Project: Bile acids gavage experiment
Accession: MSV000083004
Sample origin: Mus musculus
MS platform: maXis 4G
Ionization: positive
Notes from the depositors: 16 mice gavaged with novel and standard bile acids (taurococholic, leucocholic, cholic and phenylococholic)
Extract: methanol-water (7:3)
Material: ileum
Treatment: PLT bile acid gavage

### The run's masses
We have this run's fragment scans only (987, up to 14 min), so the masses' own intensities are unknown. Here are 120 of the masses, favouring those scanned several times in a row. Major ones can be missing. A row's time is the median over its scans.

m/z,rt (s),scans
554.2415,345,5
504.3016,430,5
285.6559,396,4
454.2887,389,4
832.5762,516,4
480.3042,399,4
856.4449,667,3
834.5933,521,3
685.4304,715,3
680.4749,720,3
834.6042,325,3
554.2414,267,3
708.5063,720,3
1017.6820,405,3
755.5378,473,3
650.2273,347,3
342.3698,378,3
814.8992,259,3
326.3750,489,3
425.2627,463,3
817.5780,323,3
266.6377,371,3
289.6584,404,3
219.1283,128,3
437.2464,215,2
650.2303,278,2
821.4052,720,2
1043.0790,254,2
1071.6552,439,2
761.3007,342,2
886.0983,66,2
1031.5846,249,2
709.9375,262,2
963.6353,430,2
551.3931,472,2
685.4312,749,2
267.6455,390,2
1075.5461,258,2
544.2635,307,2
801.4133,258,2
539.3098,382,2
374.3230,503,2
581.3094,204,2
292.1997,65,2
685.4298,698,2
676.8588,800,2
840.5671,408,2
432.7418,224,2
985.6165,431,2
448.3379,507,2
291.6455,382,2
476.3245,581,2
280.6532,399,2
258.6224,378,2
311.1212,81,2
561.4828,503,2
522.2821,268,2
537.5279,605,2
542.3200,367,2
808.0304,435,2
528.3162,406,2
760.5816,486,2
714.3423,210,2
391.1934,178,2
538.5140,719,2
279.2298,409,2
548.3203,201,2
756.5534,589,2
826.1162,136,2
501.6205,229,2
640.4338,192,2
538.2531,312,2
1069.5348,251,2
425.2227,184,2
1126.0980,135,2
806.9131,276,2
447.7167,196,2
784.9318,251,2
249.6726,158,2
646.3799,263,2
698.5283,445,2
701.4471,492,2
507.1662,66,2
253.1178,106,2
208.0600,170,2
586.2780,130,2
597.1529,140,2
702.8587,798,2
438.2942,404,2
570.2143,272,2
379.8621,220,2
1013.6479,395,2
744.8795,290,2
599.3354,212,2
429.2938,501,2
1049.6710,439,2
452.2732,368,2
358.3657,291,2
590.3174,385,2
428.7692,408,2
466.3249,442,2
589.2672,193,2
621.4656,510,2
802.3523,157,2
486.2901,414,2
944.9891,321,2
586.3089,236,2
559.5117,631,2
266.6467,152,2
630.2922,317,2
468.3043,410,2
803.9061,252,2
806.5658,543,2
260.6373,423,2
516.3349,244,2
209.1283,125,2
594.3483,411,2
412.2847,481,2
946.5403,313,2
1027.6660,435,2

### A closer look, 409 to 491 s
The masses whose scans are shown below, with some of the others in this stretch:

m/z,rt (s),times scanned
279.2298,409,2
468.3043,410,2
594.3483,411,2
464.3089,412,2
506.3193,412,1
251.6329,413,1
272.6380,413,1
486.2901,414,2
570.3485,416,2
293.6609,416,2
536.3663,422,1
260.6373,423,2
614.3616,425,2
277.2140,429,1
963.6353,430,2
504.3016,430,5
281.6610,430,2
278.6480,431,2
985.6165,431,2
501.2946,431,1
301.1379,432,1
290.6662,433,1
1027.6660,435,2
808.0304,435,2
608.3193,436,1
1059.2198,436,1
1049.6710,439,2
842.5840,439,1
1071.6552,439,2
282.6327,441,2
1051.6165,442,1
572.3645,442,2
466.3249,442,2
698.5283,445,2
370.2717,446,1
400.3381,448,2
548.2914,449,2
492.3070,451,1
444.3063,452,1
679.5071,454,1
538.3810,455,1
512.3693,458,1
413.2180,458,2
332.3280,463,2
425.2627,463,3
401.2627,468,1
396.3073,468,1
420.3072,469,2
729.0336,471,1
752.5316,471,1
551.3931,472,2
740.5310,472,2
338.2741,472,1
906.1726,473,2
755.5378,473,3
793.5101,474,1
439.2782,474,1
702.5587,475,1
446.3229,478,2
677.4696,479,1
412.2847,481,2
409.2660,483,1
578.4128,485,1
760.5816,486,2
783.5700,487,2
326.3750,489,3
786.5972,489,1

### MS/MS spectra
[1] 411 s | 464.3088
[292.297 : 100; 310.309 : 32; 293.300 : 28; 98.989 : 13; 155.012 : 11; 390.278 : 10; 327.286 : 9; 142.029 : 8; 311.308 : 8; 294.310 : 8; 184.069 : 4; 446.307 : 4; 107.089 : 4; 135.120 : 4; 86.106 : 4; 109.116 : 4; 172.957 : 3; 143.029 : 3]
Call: Composition C23H47NO6P+; not identified further. This scan alone may not settle the call.

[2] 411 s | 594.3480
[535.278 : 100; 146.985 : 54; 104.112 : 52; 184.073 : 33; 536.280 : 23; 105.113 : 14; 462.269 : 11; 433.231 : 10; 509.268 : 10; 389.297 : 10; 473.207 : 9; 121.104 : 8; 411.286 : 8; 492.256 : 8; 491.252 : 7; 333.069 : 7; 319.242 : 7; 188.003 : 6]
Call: Best ion formula, uncertain: C30H54NNaO7P+.

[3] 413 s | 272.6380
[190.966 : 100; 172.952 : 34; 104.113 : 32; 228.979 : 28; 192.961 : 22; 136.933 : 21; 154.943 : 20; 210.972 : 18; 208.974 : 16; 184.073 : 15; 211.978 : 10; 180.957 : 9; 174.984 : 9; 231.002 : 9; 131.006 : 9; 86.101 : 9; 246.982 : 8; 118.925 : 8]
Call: Reads as inorganic or metal-containing ion.

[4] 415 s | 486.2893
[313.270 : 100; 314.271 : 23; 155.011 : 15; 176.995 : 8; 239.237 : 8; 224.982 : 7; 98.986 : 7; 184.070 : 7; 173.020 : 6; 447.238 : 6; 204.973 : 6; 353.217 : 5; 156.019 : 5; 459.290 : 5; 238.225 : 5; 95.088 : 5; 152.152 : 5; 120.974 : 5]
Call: Best ion formula, uncertain: C23H46NNaO6P+. This scan alone may not settle the call.

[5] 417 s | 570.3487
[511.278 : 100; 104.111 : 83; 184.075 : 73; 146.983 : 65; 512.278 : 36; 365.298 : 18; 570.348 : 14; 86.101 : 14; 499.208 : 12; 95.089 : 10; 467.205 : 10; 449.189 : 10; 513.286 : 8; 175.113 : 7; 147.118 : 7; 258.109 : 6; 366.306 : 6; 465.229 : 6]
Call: Composition C28H54NNaO7P+; not identified further.

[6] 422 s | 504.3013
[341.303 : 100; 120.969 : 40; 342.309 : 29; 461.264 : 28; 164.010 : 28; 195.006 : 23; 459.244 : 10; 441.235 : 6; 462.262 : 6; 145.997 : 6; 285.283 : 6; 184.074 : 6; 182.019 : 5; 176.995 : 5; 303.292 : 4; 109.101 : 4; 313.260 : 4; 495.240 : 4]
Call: Composition C23H48NNaO7P+; not identified further.

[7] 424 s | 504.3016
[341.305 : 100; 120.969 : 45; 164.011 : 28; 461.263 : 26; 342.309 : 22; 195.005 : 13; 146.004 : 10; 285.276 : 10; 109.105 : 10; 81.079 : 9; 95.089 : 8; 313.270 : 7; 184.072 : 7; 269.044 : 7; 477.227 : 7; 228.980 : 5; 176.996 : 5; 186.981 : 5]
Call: Composition C23H48NNaO7P+; not identified further.

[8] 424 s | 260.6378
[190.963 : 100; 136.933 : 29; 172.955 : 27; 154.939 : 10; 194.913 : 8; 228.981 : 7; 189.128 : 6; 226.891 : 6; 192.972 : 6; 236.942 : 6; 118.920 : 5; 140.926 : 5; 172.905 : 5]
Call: Reads as inorganic or metal-containing ion. This scan alone may not settle the call.

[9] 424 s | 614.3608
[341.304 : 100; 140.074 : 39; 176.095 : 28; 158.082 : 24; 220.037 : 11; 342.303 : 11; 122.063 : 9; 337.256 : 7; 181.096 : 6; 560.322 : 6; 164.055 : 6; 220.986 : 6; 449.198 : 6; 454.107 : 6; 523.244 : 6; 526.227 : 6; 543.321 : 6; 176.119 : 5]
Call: Best ion formula, uncertain: C28H57NO11P+. Another ion of the same compound would help confirm this.

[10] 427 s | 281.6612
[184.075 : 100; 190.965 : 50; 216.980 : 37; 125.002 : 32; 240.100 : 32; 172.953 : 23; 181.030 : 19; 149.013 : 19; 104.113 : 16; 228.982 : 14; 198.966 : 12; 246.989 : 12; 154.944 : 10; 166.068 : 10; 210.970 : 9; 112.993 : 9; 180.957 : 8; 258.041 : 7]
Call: Reads as inorganic or metal-containing ion. This scan alone may not settle the call.

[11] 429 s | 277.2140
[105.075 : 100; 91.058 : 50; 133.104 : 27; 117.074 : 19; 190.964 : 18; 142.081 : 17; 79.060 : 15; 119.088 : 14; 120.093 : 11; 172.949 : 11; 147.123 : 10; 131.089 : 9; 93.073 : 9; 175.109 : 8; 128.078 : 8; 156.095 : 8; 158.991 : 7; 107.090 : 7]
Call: Likely formula C18H28O2 ([M+H]+, ion C18H29O2+). Much of the strong signal is not assigned to this ion.

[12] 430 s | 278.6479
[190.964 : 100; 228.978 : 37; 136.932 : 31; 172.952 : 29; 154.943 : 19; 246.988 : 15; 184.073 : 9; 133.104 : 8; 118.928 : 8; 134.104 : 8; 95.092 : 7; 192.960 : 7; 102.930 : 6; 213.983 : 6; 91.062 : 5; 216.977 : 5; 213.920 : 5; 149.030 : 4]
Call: Reads as inorganic or metal-containing ion. This scan alone may not settle the call.

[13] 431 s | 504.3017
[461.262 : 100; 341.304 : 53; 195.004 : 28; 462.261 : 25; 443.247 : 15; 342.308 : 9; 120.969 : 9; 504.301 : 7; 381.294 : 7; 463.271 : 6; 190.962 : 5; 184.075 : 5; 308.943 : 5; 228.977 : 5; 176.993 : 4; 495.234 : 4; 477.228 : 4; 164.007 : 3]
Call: A weak lead: LPE 18:0, C23H48NO7P, [M+Na]+.

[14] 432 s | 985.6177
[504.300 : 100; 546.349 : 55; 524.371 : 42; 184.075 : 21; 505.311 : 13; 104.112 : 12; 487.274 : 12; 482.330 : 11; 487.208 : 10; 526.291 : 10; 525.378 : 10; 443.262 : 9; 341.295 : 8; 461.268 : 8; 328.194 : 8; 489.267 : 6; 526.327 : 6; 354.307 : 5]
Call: Comes out with scan 13, and the two masses fit one molecule, C23H48NO7P, as [M+Na]+ there and [2M+Na]+ here. That would make the ion C46H96N2NaO14P2+.
Peak assignments:
  m/z 504.300 C23H49NNaO5P2+

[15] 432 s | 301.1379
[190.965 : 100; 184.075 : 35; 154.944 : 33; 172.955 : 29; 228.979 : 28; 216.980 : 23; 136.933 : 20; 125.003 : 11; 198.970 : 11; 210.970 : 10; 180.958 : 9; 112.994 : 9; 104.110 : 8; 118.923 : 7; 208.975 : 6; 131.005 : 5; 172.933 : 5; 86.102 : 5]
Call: Reads as calcium adduct ion (CaC10H26N2O4Na+).

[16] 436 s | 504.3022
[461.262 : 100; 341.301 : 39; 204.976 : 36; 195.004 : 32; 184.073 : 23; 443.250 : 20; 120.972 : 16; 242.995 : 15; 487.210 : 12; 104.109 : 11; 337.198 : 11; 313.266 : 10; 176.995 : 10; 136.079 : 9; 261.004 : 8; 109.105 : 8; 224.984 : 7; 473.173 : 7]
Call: Composition C23H48NNaO7P+; not identified further.

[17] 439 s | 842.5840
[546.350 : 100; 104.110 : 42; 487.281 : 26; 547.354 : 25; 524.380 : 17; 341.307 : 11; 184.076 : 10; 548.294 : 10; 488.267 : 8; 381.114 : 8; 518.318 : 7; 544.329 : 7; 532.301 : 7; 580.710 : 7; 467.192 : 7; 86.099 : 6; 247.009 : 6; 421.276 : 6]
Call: Best ion formula, uncertain: C46H85NO10P+.

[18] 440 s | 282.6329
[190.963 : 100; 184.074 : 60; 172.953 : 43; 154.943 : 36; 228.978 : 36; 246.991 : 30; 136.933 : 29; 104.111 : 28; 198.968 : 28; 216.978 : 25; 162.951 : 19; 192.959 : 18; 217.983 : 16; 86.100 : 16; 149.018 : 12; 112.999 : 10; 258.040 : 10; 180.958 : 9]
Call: Reads as inorganic or metal-containing ion. This scan alone may not settle the call.

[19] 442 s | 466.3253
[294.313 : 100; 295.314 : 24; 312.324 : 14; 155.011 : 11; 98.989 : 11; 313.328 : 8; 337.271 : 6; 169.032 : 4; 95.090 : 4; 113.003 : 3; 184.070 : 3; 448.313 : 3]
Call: Composition C23H49NO6P+; not identified further. This scan alone may not settle the call.

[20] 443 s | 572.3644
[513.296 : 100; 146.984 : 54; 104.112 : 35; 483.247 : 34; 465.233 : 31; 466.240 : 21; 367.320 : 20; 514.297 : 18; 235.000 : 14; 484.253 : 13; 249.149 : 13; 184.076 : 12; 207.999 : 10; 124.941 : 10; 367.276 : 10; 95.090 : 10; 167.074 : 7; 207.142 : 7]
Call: Composition C28H56NNaO7P+; not identified further.

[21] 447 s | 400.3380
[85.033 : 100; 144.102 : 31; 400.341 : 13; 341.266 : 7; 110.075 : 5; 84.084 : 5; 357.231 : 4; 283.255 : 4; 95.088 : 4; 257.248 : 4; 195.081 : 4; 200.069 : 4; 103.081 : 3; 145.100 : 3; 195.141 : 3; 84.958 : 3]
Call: Best ion formula, uncertain: C23H46NO4+. Much of the strong signal is not assigned to this ion.

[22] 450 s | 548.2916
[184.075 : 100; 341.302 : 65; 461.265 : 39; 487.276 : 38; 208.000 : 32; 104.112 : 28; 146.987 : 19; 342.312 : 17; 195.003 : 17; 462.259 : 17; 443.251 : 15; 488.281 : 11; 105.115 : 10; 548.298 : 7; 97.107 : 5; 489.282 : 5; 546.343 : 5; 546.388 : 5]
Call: Composition C24H48NNaO9P+; not identified further.

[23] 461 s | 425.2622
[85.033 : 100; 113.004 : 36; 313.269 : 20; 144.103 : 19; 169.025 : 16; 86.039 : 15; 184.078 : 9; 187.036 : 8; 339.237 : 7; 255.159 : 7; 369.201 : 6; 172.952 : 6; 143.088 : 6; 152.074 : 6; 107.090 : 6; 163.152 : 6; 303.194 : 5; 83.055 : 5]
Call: Best ion formula, uncertain: C20H42O7P+. This scan alone may not settle the call. Much of the strong signal is not assigned to this ion.

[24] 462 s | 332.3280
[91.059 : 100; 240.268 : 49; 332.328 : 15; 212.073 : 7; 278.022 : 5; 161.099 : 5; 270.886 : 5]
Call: Tentatively Benzyl-dimethyl-tetradecylammonium, CCCCCCCCCCCCCC[N+](C)(C)Cc1ccccc1 or a related isomer (C23H42N, [M]+). Much of the strong signal is not assigned to this ion.

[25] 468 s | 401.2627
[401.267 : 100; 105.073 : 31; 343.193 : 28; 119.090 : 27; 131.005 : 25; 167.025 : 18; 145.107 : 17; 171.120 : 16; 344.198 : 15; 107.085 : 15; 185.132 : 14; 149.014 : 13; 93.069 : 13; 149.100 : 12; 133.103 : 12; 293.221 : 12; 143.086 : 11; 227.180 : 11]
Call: Composition C23H38NaO4+; not identified further. Another ion of the same compound would help confirm this. Much of the strong signal is not assigned to this ion.

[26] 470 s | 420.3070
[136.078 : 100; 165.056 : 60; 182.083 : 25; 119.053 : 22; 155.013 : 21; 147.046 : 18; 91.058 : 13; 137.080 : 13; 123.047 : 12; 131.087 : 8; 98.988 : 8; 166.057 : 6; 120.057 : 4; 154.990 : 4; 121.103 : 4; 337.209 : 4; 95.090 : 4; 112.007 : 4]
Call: Best ion formula, uncertain: C25H42NO4+. This scan alone may not settle the call. Much of the strong signal is not assigned to this ion.

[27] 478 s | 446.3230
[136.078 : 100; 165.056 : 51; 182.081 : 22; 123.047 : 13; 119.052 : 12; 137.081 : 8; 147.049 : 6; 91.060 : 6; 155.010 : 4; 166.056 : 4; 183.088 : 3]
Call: Composition C27H44NO4+; not identified further. This scan alone may not settle the call. Much of the strong signal is not assigned to this ion.

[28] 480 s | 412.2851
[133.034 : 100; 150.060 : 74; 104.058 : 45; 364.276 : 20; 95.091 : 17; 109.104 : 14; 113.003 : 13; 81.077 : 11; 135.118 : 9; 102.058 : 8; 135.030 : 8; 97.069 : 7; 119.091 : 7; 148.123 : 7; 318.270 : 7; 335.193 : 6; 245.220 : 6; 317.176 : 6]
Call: Best ion formula, uncertain: C23H42NO3S+. Much of the strong signal is not assigned to this ion.

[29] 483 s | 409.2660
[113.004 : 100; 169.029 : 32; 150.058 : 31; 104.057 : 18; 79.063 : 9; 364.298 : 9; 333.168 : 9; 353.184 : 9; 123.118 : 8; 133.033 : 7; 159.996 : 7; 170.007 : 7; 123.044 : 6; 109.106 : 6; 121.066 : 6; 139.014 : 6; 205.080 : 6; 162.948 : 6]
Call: Low-mass fragments fit 139.014 C5H3N2O3+, 123.118 C9H15+.

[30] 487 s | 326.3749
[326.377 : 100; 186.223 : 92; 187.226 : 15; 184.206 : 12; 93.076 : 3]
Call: Tentative formulas, best first: C22H48N+ 0.36.

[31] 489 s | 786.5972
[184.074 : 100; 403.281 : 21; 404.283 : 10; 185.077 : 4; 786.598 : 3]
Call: PC 36:2, C44H84NO8P, [M+H]+; phosphatidylcholine by its class-specific fragments.
Peak assignments:
  m/z 184.074 C5H15NO4P+
  m/z 404.283 C24H38NO4+
  m/z 786.598 precursor

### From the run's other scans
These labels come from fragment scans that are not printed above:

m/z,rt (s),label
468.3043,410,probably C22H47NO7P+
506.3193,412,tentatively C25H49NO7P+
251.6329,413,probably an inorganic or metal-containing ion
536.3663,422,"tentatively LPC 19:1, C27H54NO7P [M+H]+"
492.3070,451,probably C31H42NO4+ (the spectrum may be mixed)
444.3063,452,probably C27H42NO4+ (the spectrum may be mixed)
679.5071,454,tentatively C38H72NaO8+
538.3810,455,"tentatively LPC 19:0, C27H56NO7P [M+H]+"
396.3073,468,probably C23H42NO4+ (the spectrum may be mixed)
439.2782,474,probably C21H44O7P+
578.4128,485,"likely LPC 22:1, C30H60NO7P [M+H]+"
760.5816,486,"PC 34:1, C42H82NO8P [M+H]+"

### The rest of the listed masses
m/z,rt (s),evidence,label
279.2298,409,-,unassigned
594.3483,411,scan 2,tentatively C30H54NNaO7P+
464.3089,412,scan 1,probably C23H47NO6P+
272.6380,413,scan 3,probably an inorganic or metal-containing ion
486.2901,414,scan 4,tentatively C23H46NNaO6P+
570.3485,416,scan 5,probably C28H54NNaO7P+
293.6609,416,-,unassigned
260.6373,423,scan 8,probably an inorganic or metal-containing ion
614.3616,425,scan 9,tentatively C28H57NO11P+
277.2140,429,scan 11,probably C18H28O2 [M+H]+ (the spectrum may be mixed)
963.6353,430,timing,probably [2M+H]+ of the molecule that gives 504.3016 (tentatively LPE 18:0)
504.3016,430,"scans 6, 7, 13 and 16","tentatively LPE 18:0, C23H48NO7P [M+Na]+"
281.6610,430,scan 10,probably an inorganic or metal-containing ion
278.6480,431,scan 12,probably an inorganic or metal-containing ion
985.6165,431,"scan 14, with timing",probably [2M+Na]+ of the molecule that gives 504.3016 (tentatively LPE 18:0)
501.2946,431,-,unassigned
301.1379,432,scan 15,probably a calcium adduct ion
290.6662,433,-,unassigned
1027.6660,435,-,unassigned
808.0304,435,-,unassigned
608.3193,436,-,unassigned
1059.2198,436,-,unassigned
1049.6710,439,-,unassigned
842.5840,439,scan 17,tentatively C46H85NO10P+
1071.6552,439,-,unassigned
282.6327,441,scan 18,probably an inorganic or metal-containing ion
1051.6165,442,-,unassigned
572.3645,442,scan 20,probably C28H56NNaO7P+
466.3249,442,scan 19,probably C23H49NO6P+
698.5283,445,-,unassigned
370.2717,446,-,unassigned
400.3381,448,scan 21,tentatively C23H46NO4+ (the spectrum may be mixed)
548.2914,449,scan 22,probably C24H48NNaO9P+
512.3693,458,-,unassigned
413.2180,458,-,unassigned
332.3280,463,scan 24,"tentatively Benzyl-dimethyl-tetradecylammonium or an isomer, C23H42N [M]+ (the spectrum may be mixed), usually a lab contaminant"
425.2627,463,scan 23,tentatively C20H42O7P+ (the spectrum may be mixed)
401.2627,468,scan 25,probably C23H38NaO4+ (the spectrum may be mixed)
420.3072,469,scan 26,tentatively C25H42NO4+ (the spectrum may be mixed)
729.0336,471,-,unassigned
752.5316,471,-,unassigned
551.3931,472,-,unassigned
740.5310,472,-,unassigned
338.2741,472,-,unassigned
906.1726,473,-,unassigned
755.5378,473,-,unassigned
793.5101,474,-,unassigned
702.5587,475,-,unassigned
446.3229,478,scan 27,probably C27H44NO4+ (the spectrum may be mixed)
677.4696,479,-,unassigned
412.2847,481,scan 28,tentatively C23H42NO3S+ (the spectrum may be mixed)
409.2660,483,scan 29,unassigned
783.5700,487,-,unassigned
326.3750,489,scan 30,unassigned
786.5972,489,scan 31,"PC 36:2, C44H84NO8P [M+H]+"

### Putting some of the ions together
- At 430 s, 3 masses probably come from one molecule, tentatively LPE 18:0 (C23H48NO7P): 504.3016 [M+Na]+, 963.6353 [2M+H]+ and 985.6165 [2M+Na]+.